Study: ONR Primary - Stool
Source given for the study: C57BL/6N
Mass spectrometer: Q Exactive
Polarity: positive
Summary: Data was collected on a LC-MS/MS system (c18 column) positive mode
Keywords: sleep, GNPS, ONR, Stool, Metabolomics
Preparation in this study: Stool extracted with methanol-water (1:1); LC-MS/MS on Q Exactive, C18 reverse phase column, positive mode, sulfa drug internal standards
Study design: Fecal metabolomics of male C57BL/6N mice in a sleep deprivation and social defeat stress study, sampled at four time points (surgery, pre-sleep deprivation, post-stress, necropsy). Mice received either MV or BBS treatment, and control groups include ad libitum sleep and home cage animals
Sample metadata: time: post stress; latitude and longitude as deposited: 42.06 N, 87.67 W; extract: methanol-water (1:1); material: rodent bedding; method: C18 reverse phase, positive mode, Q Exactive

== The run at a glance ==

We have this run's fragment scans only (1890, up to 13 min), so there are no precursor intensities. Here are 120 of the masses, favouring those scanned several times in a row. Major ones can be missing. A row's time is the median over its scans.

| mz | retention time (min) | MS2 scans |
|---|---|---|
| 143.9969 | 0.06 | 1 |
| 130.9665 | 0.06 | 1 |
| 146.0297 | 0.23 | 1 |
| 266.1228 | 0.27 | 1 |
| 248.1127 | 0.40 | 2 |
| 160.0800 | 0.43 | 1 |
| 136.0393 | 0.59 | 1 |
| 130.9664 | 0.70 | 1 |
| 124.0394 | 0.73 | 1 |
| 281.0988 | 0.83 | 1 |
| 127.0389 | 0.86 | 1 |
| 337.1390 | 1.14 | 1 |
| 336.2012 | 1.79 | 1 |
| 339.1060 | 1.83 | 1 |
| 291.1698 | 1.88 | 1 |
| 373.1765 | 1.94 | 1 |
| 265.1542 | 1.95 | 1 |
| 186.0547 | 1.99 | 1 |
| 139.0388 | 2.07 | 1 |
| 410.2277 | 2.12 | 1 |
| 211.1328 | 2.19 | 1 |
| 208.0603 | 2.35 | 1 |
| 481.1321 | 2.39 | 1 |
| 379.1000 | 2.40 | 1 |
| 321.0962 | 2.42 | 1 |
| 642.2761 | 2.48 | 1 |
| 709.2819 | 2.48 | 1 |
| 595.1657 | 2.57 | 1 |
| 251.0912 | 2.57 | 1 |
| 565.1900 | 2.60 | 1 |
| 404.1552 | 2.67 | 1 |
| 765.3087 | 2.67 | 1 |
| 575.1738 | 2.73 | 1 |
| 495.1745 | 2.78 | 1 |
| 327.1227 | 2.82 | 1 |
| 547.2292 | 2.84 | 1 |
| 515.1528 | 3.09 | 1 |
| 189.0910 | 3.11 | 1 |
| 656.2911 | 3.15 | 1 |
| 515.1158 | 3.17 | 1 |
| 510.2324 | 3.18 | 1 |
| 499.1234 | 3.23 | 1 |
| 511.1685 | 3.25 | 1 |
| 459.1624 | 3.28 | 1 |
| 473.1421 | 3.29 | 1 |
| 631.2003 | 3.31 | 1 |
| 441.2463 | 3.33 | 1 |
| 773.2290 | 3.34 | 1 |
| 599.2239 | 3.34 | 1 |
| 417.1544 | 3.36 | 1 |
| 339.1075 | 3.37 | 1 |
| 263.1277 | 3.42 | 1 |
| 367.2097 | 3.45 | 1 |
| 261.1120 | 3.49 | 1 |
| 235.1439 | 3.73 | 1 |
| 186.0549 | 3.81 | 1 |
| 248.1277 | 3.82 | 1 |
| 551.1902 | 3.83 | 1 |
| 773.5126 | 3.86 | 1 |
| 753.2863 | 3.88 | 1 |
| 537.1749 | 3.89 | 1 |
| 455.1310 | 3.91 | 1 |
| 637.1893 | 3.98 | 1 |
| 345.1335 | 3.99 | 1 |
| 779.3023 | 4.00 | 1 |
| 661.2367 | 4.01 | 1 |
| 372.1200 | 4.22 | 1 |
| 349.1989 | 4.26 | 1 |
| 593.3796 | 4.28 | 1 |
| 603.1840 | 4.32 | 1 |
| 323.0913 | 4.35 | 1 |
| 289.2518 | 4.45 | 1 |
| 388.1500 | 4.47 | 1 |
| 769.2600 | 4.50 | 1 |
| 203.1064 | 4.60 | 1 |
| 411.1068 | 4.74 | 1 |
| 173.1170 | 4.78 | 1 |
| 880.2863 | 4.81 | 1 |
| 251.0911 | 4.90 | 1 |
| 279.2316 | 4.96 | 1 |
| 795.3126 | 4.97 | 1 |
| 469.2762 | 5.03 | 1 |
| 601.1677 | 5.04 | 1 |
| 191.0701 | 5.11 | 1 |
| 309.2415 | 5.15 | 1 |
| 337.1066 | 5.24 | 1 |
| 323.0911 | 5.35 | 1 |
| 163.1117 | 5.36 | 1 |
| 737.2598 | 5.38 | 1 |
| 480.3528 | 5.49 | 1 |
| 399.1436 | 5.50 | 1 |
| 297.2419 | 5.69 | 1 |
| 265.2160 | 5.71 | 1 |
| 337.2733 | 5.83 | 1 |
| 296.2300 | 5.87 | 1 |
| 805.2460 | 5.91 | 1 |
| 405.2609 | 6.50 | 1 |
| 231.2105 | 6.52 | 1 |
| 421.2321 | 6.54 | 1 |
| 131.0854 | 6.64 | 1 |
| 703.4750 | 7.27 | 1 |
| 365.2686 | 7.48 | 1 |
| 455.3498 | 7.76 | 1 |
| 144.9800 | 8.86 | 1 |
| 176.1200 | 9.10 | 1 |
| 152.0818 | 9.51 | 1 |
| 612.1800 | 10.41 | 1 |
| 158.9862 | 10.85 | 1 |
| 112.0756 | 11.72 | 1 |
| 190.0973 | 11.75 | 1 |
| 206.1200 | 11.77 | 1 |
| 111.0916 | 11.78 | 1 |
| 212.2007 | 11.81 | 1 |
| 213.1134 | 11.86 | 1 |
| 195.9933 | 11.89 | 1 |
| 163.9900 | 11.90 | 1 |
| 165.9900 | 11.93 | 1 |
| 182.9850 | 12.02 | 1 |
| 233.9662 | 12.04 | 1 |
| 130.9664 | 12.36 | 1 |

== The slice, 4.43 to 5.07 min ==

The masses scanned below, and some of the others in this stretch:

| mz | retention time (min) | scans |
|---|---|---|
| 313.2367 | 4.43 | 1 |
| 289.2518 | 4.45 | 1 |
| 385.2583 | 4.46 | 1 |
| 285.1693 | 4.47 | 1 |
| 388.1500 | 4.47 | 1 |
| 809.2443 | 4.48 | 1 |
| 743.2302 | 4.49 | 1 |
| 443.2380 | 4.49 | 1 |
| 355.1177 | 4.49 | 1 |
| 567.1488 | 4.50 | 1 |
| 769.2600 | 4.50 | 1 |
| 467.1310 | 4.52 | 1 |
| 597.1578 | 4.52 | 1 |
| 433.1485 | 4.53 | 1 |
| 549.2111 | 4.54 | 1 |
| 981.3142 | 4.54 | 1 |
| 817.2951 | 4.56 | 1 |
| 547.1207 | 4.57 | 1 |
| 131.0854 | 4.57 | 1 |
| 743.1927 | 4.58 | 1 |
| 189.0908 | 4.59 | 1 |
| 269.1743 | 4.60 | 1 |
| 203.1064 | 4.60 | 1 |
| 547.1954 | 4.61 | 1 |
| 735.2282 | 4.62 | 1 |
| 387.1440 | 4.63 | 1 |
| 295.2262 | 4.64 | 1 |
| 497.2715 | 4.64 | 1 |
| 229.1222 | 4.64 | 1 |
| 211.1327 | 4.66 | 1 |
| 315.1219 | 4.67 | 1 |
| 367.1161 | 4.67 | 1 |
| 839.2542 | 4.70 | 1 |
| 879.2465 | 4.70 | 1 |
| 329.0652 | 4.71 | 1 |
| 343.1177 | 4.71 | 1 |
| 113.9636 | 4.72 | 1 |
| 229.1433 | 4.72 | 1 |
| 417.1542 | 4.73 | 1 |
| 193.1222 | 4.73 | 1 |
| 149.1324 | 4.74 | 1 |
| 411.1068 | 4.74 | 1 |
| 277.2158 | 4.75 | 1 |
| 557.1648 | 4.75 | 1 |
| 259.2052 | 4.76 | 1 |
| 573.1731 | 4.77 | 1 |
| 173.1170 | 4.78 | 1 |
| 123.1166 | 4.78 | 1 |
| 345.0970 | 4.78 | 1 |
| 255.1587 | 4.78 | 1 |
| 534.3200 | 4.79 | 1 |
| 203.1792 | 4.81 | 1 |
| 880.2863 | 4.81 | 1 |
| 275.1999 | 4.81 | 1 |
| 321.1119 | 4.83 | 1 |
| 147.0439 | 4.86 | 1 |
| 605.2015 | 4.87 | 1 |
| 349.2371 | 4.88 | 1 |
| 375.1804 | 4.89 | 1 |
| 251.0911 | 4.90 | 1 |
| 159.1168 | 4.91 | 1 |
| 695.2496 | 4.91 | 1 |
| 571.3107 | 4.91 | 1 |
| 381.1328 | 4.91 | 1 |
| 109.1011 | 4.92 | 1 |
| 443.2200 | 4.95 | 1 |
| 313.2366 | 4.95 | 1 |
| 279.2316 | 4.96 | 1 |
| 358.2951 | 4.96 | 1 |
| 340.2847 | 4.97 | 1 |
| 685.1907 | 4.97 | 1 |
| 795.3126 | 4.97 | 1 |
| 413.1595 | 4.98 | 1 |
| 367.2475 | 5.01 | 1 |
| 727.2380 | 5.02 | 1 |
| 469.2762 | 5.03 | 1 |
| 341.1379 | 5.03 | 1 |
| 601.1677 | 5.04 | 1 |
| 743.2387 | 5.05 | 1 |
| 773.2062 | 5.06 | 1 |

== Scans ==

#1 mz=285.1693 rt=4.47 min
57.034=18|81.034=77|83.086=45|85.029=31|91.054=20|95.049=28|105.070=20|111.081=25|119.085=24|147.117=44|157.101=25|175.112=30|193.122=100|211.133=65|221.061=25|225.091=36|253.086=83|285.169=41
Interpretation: Likely formula C15H24O5 ([M+H]+, ion C15H25O5+). (p = 0.71).
Possible structures for C15H24O5 [M+H]+ (probability): O=C(CCCCCCCc1ccco1)OCC(O)CO (in silico) 0.11; CCC=CCC1C(=O)CCC1CC(=O)OCC(O)CO 0.10; none of these 0.79
Annotated peaks: 57.034 C3H5O+; 81.034 C5H5O+; 83.086 C6H11+; 85.029 C4H5O2+; 91.054 C7H7+; 95.049 C6H7O+; 105.070 C8H9+; 111.081 C7H11O+; 119.085 C9H11+; 147.117 C11H15+; 157.101 C12H13+; 175.112 C12H15O+; 193.122 C12H17O2+ (C3H8O3 lost); 211.133 C12H19O3+ (C3H6O2 lost); 285.169 precursor

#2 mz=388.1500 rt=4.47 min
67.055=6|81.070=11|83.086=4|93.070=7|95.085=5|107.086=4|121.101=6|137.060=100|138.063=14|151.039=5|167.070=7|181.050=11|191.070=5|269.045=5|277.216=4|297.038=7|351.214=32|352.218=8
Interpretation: Ion formula probably C19H22N3O6+. (p = 0.53).
Annotated peaks: 67.055 C5H7+; 81.070 C6H9+; 83.086 C6H11+; 93.070 C7H9+; 95.085 C7H11+; 107.086 C8H11+; 121.101 C9H13+; 137.060 C8H9O2+; 151.039 C8H7O3+; 167.070 C9H11O3+; 181.050 C9H9O4+; 191.070 C11H11O3+; 269.045 C15H9O5+

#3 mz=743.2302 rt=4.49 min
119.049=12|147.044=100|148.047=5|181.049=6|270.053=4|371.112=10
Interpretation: Formula candidates: C38H40NaO14+ 0.69. The first would be C38H40O14 as [M+Na]+. Under C38H40NaO14+: peaks explained: 371.112 C20H19O7+, 181.049 C9H9O4+, 147.044 C9H7O2+, 119.049 C8H7O+. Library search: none.

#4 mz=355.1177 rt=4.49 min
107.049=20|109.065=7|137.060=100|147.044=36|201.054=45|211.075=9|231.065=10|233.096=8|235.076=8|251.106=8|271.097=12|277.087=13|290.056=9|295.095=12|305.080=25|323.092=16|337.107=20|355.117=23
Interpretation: The ion is C20H19O6+. (p = 1.00).
Annotated peaks: 107.049 C7H7O+; 109.065 C7H9O+; 137.060 C8H9O2+; 147.044 C9H7O2+; 201.054 C12H9O3+; 211.075 C14H11O2+; 231.065 C13H11O4+; 233.096 C17H13O+; 235.076 C16H11O2+; 251.106 C17H15O2+; 271.097 C16H15O4+ (C4H4O2 lost); 277.087 C18H13O3+ (C2H6O3 lost); 305.080 C19H13O4+; 323.092 C19H15O5+ (CH4O lost); 337.107 C20H17O5+ (H2O lost); 355.117 precursor

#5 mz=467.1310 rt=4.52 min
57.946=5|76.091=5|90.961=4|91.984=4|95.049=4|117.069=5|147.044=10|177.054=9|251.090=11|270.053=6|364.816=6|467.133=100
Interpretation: Likely formula C23H24O9 ([M+Na]+, ion C23H24NaO9+). This ion alone may not settle the call. (p = 0.78).
Annotated peaks: 95.049 C6H7O+; 117.069 C9H9+; 147.044 C9H7O2+; 177.054 C10H9O3+; 270.053 C15H10O5+•; 467.133 precursor

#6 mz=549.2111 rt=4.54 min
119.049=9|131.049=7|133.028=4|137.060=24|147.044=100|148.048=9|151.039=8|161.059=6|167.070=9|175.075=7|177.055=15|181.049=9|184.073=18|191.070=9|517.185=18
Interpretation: Ion formula probably C31H33O9+. (p = 0.71).
Annotated peaks: 119.049 C8H7O+; 131.049 C9H7O+; 133.028 C8H5O2+; 137.060 C8H9O2+; 147.044 C9H7O2+; 151.039 C8H7O3+; 161.059 C10H9O2+; 167.070 C9H11O3+; 175.075 C11H11O2+; 177.055 C10H9O3+; 181.049 C9H9O4+; 191.070 C11H11O3+; 517.185 C30H29O8+ (CH4O lost)

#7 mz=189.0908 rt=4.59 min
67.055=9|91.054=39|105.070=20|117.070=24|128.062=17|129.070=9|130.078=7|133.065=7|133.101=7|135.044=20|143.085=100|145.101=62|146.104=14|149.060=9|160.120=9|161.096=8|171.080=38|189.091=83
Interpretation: The ion is C12H13O2+. (p = 1.00).
Annotated peaks: 67.055 C5H7+; 91.054 C7H7+ (C5H6O2 lost); 105.070 C8H9+ (C4H4O2 lost); 117.070 C9H9+ (C3H4O2 lost); 128.062 C10H8+•; 129.070 C10H9+ (C2H4O2 lost); 133.065 C9H9O+ (C3H4O lost); 133.101 C10H13+ (C2O2 lost); 135.044 C8H7O2+ (C4H6 lost); 143.085 C11H11+ (CH2O2 lost); 145.101 C11H13+ (CO2 lost); 149.060 C9H9O2+ (C3H4 lost); 161.096 C11H13O+ (CO lost); 171.080 C12H11O+ (H2O lost); 189.091 precursor

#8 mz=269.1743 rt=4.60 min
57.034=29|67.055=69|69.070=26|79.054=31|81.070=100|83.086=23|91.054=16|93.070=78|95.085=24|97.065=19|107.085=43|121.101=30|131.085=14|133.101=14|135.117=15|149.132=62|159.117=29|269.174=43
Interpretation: The ion is C15H25O4+. (p = 1.00).
Annotated peaks: 57.034 C3H5O+; 67.055 C5H7+; 69.070 C5H9+; 79.054 C6H7+; 81.070 C6H9+; 83.086 C6H11+; 91.054 C7H7+; 93.070 C7H9+; 95.085 C7H11+; 97.065 C6H9O+; 107.085 C8H11+; 121.101 C9H13+; 131.085 C10H11+; 133.101 C10H13+; 135.117 C10H15+; 149.132 C11H17+; 159.117 C12H15+; 269.174 precursor

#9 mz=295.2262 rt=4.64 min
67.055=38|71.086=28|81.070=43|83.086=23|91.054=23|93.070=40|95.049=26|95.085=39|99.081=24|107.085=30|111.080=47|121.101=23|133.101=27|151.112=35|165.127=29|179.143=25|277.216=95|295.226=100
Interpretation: The ion is C18H31O3+. (p = 1.00).
Annotated peaks: 67.055 C5H7+; 71.086 C5H11+; 81.070 C6H9+; 83.086 C6H11+; 91.054 C7H7+; 93.070 C7H9+; 95.049 C6H7O+; 95.085 C7H11+; 99.081 C6H11O+; 107.085 C8H11+; 111.080 C7H11O+; 121.101 C9H13+; 133.101 C10H13+; 151.112 C10H15O+; 165.127 C11H17O+; 179.143 C12H19O+; 277.216 C18H29O2+ (H2O lost); 295.226 precursor

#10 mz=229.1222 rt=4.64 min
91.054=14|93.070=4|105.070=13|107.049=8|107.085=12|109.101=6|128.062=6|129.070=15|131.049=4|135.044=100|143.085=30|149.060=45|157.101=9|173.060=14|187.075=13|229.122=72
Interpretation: The ion is C15H17O2+. (p = 0.99).
Annotated peaks: 91.054 C7H7+; 93.070 C7H9+; 105.070 C8H9+; 107.049 C7H7O+; 107.085 C8H11+; 109.101 C8H13+; 129.070 C10H9+; 131.049 C9H7O+ (C6H10O lost); 135.044 C8H7O2+ (C7H10 lost); 143.085 C11H11+ (C4H6O2 lost); 149.060 C9H9O2+ (C6H8 lost); 157.101 C12H13+ (C3H4O2 lost); 173.060 C11H9O2+ (C4H8 lost); 187.075 C12H11O2+ (C3H6 lost); 229.122 precursor

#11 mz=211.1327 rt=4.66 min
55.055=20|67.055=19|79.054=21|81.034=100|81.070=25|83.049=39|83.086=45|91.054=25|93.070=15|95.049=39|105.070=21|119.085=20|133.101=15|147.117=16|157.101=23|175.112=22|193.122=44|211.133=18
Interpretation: The ion is C12H19O3+. (p = 1.00).
Possible structures for C12H18O3 [M+H]+ (probability): 2-furan-octanoic acid, O=C(O)CCCCCCCc1ccco1 0.47; none of these 0.53
Annotated peaks: 55.055 C4H7+; 67.055 C5H7+; 79.054 C6H7+; 81.034 C5H5O+; 81.070 C6H9+; 83.049 C5H7O+; 83.086 C6H11+; 91.054 C7H7+; 93.070 C7H9+; 95.049 C6H7O+; 105.070 C8H9+; 119.085 C9H11+ (C3H8O3 lost); 133.101 C10H13+ (C2H6O3 lost); 147.117 C11H15+ (CH2O2 + H2O lost); 157.101 C12H13+ (3 H2O lost); 175.112 C12H15O+ (2 H2O lost); 193.122 C12H17O2+ (H2O lost); 211.133 precursor

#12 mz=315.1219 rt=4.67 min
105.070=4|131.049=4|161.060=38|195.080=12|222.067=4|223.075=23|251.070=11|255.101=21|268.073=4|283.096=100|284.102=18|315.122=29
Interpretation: The ion is C18H19O5+. (p = 1.00).
Annotated peaks: 105.070 C8H9+; 131.049 C9H7O+; 161.060 C10H9O2+; 195.080 C14H11O+; 223.075 C15H11O2+ (C3H8O3 lost); 251.070 C16H11O3+; 255.101 C16H15O3+ (C2H4O2 lost); 283.096 C17H15O4+ (CH4O lost); 315.122 precursor

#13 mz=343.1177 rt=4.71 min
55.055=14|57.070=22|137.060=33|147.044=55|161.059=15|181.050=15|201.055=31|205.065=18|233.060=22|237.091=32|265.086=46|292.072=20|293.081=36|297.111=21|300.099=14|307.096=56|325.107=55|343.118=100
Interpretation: The ion is C19H19O6+. (p = 1.00).
Annotated peaks: 55.055 C4H7+; 57.070 C4H9+; 137.060 C8H9O2+; 147.044 C9H7O2+; 161.059 C10H9O2+; 181.050 C9H9O4+; 201.055 C12H9O3+; 205.065 C15H9O+; 233.060 C16H9O2+; 237.091 C16H13O2+; 265.086 C17H13O3+ (C2H6O3 lost); 293.081 C18H13O4+; 297.111 C18H17O4+ (CH2O2 lost); 300.099 C17H16O5+•; 307.096 C19H15O4+ (2 H2O lost); 325.107 C19H17O5+ (H2O lost); 343.118 precursor

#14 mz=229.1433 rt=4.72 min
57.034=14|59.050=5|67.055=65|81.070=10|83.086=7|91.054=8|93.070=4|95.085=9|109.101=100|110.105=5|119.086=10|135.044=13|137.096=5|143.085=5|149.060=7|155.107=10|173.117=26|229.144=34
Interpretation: Likely formula C12H20O4 ([M+H]+, ion C12H21O4+). (p = 0.95).
Annotated peaks: 57.034 C3H5O+; 59.050 C3H7O+; 67.055 C5H7+; 81.070 C6H9+; 83.086 C6H11+; 91.054 C7H7+; 93.070 C7H9+; 95.085 C7H11+; 109.101 C8H13+; 119.086 C9H11+; 137.096 C9H13O+ (C3H8O3 lost); 143.085 C11H11+; 149.060 C9H9O2+; 155.107 C9H15O2+ (C3H6O2 lost); 173.117 C9H17O3+ (C3H4O lost); 229.144 precursor

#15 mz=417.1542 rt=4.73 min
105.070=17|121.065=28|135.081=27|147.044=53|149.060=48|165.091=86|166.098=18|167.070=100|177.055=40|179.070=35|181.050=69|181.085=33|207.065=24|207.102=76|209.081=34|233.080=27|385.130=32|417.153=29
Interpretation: The ion is C22H25O8+. (p = 0.98).
Annotated peaks: 105.070 C8H9+; 121.065 C8H9O+; 135.081 C9H11O+; 147.044 C9H7O2+; 149.060 C9H9O2+; 165.091 C10H13O2+; 166.098 C10H14O2+•; 167.070 C9H11O3+; 177.055 C10H9O3+; 179.070 C10H11O3+; 181.050 C9H9O4+; 181.085 C10H13O3+; 207.065 C11H11O4+; 207.102 C12H15O3+; 209.081 C11H13O4+; 233.080 C13H13O4+; 417.153 precursor

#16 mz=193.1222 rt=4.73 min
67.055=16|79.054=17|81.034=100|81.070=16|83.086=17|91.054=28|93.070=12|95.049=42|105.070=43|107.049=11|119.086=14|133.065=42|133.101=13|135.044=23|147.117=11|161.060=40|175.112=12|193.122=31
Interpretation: The ion is C12H17O2+. (p = 0.99).
Annotated peaks: 67.055 C5H7+; 79.054 C6H7+; 81.034 C5H5O+; 81.070 C6H9+; 83.086 C6H11+; 91.054 C7H7+; 93.070 C7H9+; 95.049 C6H7O+ (C6H10O lost); 105.070 C8H9+ (C4H8O2 lost); 107.049 C7H7O+ (C5H10O lost); 119.086 C9H11+ (C3H6O2 lost); 133.065 C9H9O+ (C3H8O lost); 133.101 C10H13+ (C2H4O2 lost); 135.044 C8H7O2+ (C4H10 lost); 147.117 C11H15+ (CH2O2 lost); 175.112 C12H15O+ (H2O lost); 193.122 precursor

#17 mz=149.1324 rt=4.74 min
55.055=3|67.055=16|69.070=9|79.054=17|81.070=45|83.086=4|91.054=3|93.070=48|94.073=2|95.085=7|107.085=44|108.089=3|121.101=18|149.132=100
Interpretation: The ion is C11H17+. (p = 1.00).
Annotated peaks: 55.055 C4H7+ (C7H10 lost); 67.055 C5H7+ (C6H10 lost); 69.070 C5H9+ (C6H8 lost); 79.054 C6H7+ (C5H10 lost); 81.070 C6H9+ (C5H8 lost); 83.086 C6H11+ (C5H6 lost); 91.054 C7H7+ (C4H10 lost); 93.070 C7H9+ (C4H8 lost); 95.085 C7H11+ (C4H6 lost); 107.085 C8H11+ (C3H6 lost); 121.101 C9H13+ (C2H4 lost); 149.132 precursor

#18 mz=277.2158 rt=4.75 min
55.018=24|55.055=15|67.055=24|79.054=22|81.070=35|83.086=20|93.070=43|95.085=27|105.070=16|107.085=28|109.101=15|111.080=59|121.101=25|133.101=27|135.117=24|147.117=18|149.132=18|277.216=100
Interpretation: The ion is C18H29O2+. (p = 1.00).
Annotated peaks: 55.018 C3H3O+; 55.055 C4H7+; 67.055 C5H7+; 79.054 C6H7+; 81.070 C6H9+; 83.086 C6H11+; 93.070 C7H9+; 95.085 C7H11+; 105.070 C8H9+; 107.085 C8H11+; 109.101 C8H13+; 111.080 C7H11O+; 121.101 C9H13+; 133.101 C10H13+; 135.117 C10H15+; 147.117 C11H15+; 149.132 C11H17+; 277.216 precursor

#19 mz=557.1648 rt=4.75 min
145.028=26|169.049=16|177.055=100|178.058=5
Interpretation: The ion is C28H29O12+. (p = 0.91).
Annotated peaks: 145.028 C9H5O2+; 169.049 C8H9O4+; 177.055 C10H9O3+

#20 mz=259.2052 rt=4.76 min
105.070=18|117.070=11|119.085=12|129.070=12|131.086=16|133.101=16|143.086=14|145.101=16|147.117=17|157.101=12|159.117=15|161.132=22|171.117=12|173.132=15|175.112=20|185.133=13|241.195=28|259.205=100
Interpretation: The ion is C18H27O+. (p = 1.00). Likely class: Fatty Acyls.
Annotated peaks: 105.070 C8H9+; 117.070 C9H9+; 119.085 C9H11+; 129.070 C10H9+; 131.086 C10H11+; 133.101 C10H13+; 143.086 C11H11+; 145.101 C11H13+; 147.117 C11H15+; 157.101 C12H13+; 159.117 C12H15+; 161.132 C12H17+ (C6H10O lost); 171.117 C13H15+ (C5H12O lost); 173.132 C13H17+ (C5H10O lost); 175.112 C12H15O+ (C6H12 lost); 185.133 C14H17+ (C4H10O lost); 241.195 C18H25+ (H2O lost); 259.205 precursor

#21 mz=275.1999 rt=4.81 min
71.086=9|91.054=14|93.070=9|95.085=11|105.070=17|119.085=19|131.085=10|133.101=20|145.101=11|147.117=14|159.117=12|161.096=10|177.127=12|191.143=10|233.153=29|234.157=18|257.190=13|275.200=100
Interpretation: The ion is C18H27O2+. (p = 0.99).
Annotated peaks: 71.086 C5H11+; 91.054 C7H7+; 93.070 C7H9+; 95.085 C7H11+; 105.070 C8H9+; 119.085 C9H11+; 131.085 C10H11+; 133.101 C10H13+; 145.101 C11H13+; 147.117 C11H15+; 159.117 C12H15+; 161.096 C11H13O+; 177.127 C12H17O+ (C6H10O lost); 191.143 C13H19O+ (C5H8O lost); 233.153 C15H21O2+ (C3H6 lost); 257.190 C18H25O+ (H2O lost); 275.200 precursor

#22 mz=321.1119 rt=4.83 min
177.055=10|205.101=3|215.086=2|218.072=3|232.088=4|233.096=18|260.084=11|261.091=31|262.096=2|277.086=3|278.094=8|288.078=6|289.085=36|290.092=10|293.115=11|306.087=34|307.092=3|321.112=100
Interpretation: Likely formula C20H16O4 ([M+H]+, ion C20H17O4+). (p = 0.85).
Annotated peaks: 177.055 C10H9O3+; 205.101 C16H13+; 215.086 C17H11+; 232.088 C17H12O+•; 233.096 C17H13O+ (C3H4O3 lost); 261.091 C18H13O2+ (C2H4O2 lost); 277.086 C18H13O3+ (C2H4O lost); 278.094 C18H14O3+•; 288.078 C19H12O3+•; 289.085 C19H13O3+ (CH4O lost); 321.112 precursor

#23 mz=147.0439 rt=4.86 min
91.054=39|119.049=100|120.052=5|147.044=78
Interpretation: The ion is C9H7O2+. (p = 1.00).
Annotated peaks: 91.054 C7H7+ (C2O2 lost); 119.049 C8H7O+ (CO lost); 147.044 precursor

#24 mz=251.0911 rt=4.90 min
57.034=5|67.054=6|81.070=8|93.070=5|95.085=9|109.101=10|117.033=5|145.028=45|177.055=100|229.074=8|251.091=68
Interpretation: The ion is C13H15O5+. (p = 1.00). Likely class: Cinnamic acids and derivatives.
Possible structures (probability): COc1cc(C=CC(=O)OCC2CO2)ccc1O as [M+H]+ 0.17; 1-feruloyl-glycerol, COc1cc(C=CC(=O)OCC(O)CO)ccc1O as [M+H-H2O]+ 0.16; none of these 0.67
Annotated peaks: 57.034 C3H5O+; 67.054 C5H7+; 81.070 C6H9+; 93.070 C7H9+; 95.085 C7H11+; 117.033 C8H5O+; 145.028 C9H5O2+; 177.055 C10H9O3+ (C3H6O2 lost); 251.091 precursor

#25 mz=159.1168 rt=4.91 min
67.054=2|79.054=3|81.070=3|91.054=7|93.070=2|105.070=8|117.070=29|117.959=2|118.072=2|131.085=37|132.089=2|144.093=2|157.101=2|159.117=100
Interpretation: The ion is C12H15+. Possibly formed in the source. (p = 1.00).
Annotated peaks: 67.054 C5H7+ (C7H8 lost); 79.054 C6H7+ (C6H8 lost); 81.070 C6H9+ (C6H6 lost); 91.054 C7H7+ (C5H8 lost); 93.070 C7H9+ (C5H6 lost); 105.070 C8H9+ (C4H6 lost); 117.070 C9H9+ (C3H6 lost); 131.085 C10H11+ (C2H4 lost); 159.117 precursor

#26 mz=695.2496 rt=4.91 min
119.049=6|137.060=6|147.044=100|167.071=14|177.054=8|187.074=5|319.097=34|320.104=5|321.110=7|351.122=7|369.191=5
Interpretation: Small ions: 167.071 C9H11O3+, 137.060 C8H9O2+. No confident formula. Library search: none.

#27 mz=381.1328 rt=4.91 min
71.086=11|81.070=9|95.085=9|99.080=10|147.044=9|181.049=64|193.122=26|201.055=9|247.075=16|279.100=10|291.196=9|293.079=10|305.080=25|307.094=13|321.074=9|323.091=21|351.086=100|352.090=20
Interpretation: Likely formula C22H20O6 ([M+H]+, ion C22H21O6+). (p = 0.81).
Annotated peaks: 71.086 C5H11+; 81.070 C6H9+; 95.085 C7H11+; 99.080 C6H11O+; 147.044 C9H7O2+; 181.049 C9H9O4+; 201.055 C12H9O3+; 247.075 C17H11O2+; 323.091 C19H15O5+ (C3H6O lost); 351.086 C20H15O6+ (C2H6 lost)

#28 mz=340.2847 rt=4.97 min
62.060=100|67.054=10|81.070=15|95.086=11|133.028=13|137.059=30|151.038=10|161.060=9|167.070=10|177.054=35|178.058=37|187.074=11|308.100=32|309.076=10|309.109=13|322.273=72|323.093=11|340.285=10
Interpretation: Likely the lipid NAE 18:2;O (C20H37NO3, [M+H]+). (p = 0.70).
Annotated peaks: 62.060 C2H8NO+; 67.054 C5H7+; 81.070 C6H9+; 95.086 C7H11+; 137.059 C8H9O2+; 167.070 C9H11O3+; 322.273 C20H36NO2+ (H2O lost); 340.285 precursor

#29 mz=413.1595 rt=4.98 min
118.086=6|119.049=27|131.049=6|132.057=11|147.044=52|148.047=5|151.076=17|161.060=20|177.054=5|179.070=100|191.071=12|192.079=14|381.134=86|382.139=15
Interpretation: Ion formula probably C23H25O7+. (p = 0.88).
Annotated peaks: 119.049 C8H7O+; 131.049 C9H7O+; 132.057 C9H8O+•; 147.044 C9H7O2+; 151.076 C9H11O2+; 161.060 C10H9O2+; 177.054 C10H9O3+; 179.070 C10H11O3+; 191.071 C11H11O3+; 192.079 C11H12O3+•; 381.134 C22H21O6+ (CH4O lost)

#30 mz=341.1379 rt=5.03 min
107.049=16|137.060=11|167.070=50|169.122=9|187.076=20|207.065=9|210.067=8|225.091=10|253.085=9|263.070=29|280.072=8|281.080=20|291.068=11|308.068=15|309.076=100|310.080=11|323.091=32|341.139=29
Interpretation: Ion formula probably C20H21O5+.

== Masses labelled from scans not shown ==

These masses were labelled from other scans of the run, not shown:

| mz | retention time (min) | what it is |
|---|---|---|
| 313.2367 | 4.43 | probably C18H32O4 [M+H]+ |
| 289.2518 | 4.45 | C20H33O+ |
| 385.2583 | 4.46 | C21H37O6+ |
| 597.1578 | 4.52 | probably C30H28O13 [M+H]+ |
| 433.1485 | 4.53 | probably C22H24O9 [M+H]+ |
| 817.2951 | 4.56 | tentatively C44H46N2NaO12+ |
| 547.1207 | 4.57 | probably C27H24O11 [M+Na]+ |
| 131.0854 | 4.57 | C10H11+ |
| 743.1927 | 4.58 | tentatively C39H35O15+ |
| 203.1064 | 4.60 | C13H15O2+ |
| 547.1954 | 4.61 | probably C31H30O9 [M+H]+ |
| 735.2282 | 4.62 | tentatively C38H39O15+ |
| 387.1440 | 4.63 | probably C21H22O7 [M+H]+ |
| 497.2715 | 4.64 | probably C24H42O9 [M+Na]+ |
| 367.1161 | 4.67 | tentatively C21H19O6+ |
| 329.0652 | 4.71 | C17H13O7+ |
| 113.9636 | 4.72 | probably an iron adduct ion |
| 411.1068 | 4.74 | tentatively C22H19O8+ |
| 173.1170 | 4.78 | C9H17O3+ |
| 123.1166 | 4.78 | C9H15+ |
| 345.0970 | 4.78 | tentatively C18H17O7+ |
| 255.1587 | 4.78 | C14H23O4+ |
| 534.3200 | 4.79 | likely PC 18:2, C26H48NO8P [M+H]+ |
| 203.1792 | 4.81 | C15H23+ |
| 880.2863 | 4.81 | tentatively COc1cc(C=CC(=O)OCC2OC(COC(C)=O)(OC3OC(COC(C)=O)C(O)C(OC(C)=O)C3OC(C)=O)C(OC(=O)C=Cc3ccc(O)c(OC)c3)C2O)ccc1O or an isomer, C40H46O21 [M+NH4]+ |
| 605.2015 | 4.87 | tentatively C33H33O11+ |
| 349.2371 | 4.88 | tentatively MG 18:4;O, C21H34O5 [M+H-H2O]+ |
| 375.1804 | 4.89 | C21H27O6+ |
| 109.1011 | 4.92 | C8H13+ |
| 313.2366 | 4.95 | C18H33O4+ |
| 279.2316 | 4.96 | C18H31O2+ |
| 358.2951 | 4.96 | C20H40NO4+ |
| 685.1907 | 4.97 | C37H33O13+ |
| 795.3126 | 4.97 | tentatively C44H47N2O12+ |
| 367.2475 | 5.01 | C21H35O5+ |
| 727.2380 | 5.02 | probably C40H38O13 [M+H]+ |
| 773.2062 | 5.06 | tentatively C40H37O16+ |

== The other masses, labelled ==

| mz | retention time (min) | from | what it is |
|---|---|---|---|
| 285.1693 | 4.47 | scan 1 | probably C15H24O5 [M+H]+ |
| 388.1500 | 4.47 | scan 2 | tentatively C19H22N3O6+ |
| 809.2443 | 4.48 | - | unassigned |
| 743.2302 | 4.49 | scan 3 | unassigned |
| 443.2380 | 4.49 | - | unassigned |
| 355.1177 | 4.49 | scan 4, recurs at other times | C20H19O6+ (perhaps background, or a peak's tail) |
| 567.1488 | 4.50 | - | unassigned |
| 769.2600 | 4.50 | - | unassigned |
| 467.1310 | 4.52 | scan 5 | probably C23H24O9 [M+Na]+ |
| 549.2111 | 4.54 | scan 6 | tentatively C31H33O9+ |
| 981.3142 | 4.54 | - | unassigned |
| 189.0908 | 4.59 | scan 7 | C12H13O2+ |
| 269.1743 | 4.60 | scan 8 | C15H25O4+ |
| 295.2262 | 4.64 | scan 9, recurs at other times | C18H31O3+ (perhaps background, or a peak's tail) |
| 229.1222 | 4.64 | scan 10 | C15H17O2+ |
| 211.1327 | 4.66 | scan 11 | C12H19O3+ |
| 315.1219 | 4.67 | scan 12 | C18H19O5+ |
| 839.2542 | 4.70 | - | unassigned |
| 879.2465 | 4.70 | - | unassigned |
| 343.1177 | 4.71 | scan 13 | C19H19O6+ |
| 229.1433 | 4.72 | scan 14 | probably C12H20O4 [M+H]+ |
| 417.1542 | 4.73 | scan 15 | C22H25O8+ |
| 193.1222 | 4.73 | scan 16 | C12H17O2+ |
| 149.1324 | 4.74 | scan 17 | C11H17+ |
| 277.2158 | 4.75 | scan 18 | C18H29O2+ |
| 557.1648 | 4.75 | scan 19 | C28H29O12+ |
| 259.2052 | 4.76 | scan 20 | C18H27O+ |
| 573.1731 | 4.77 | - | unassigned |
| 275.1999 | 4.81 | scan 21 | C18H27O2+ |
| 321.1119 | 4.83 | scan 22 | probably C20H16O4 [M+H]+ |
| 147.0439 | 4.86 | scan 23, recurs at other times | C9H7O2+ (perhaps background, or a peak's tail) |
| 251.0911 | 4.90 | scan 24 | C13H15O5+ |
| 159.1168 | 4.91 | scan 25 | C12H15+ |
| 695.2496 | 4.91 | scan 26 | unassigned |
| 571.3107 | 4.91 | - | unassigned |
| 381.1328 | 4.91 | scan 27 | probably C22H20O6 [M+H]+ |
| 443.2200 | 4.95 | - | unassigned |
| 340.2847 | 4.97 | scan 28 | likely NAE 18:2;O, C20H37NO3 [M+H]+ |
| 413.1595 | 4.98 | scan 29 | tentatively C23H25O7+ |
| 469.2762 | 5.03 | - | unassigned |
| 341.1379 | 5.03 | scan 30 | tentatively C20H21O5+ |
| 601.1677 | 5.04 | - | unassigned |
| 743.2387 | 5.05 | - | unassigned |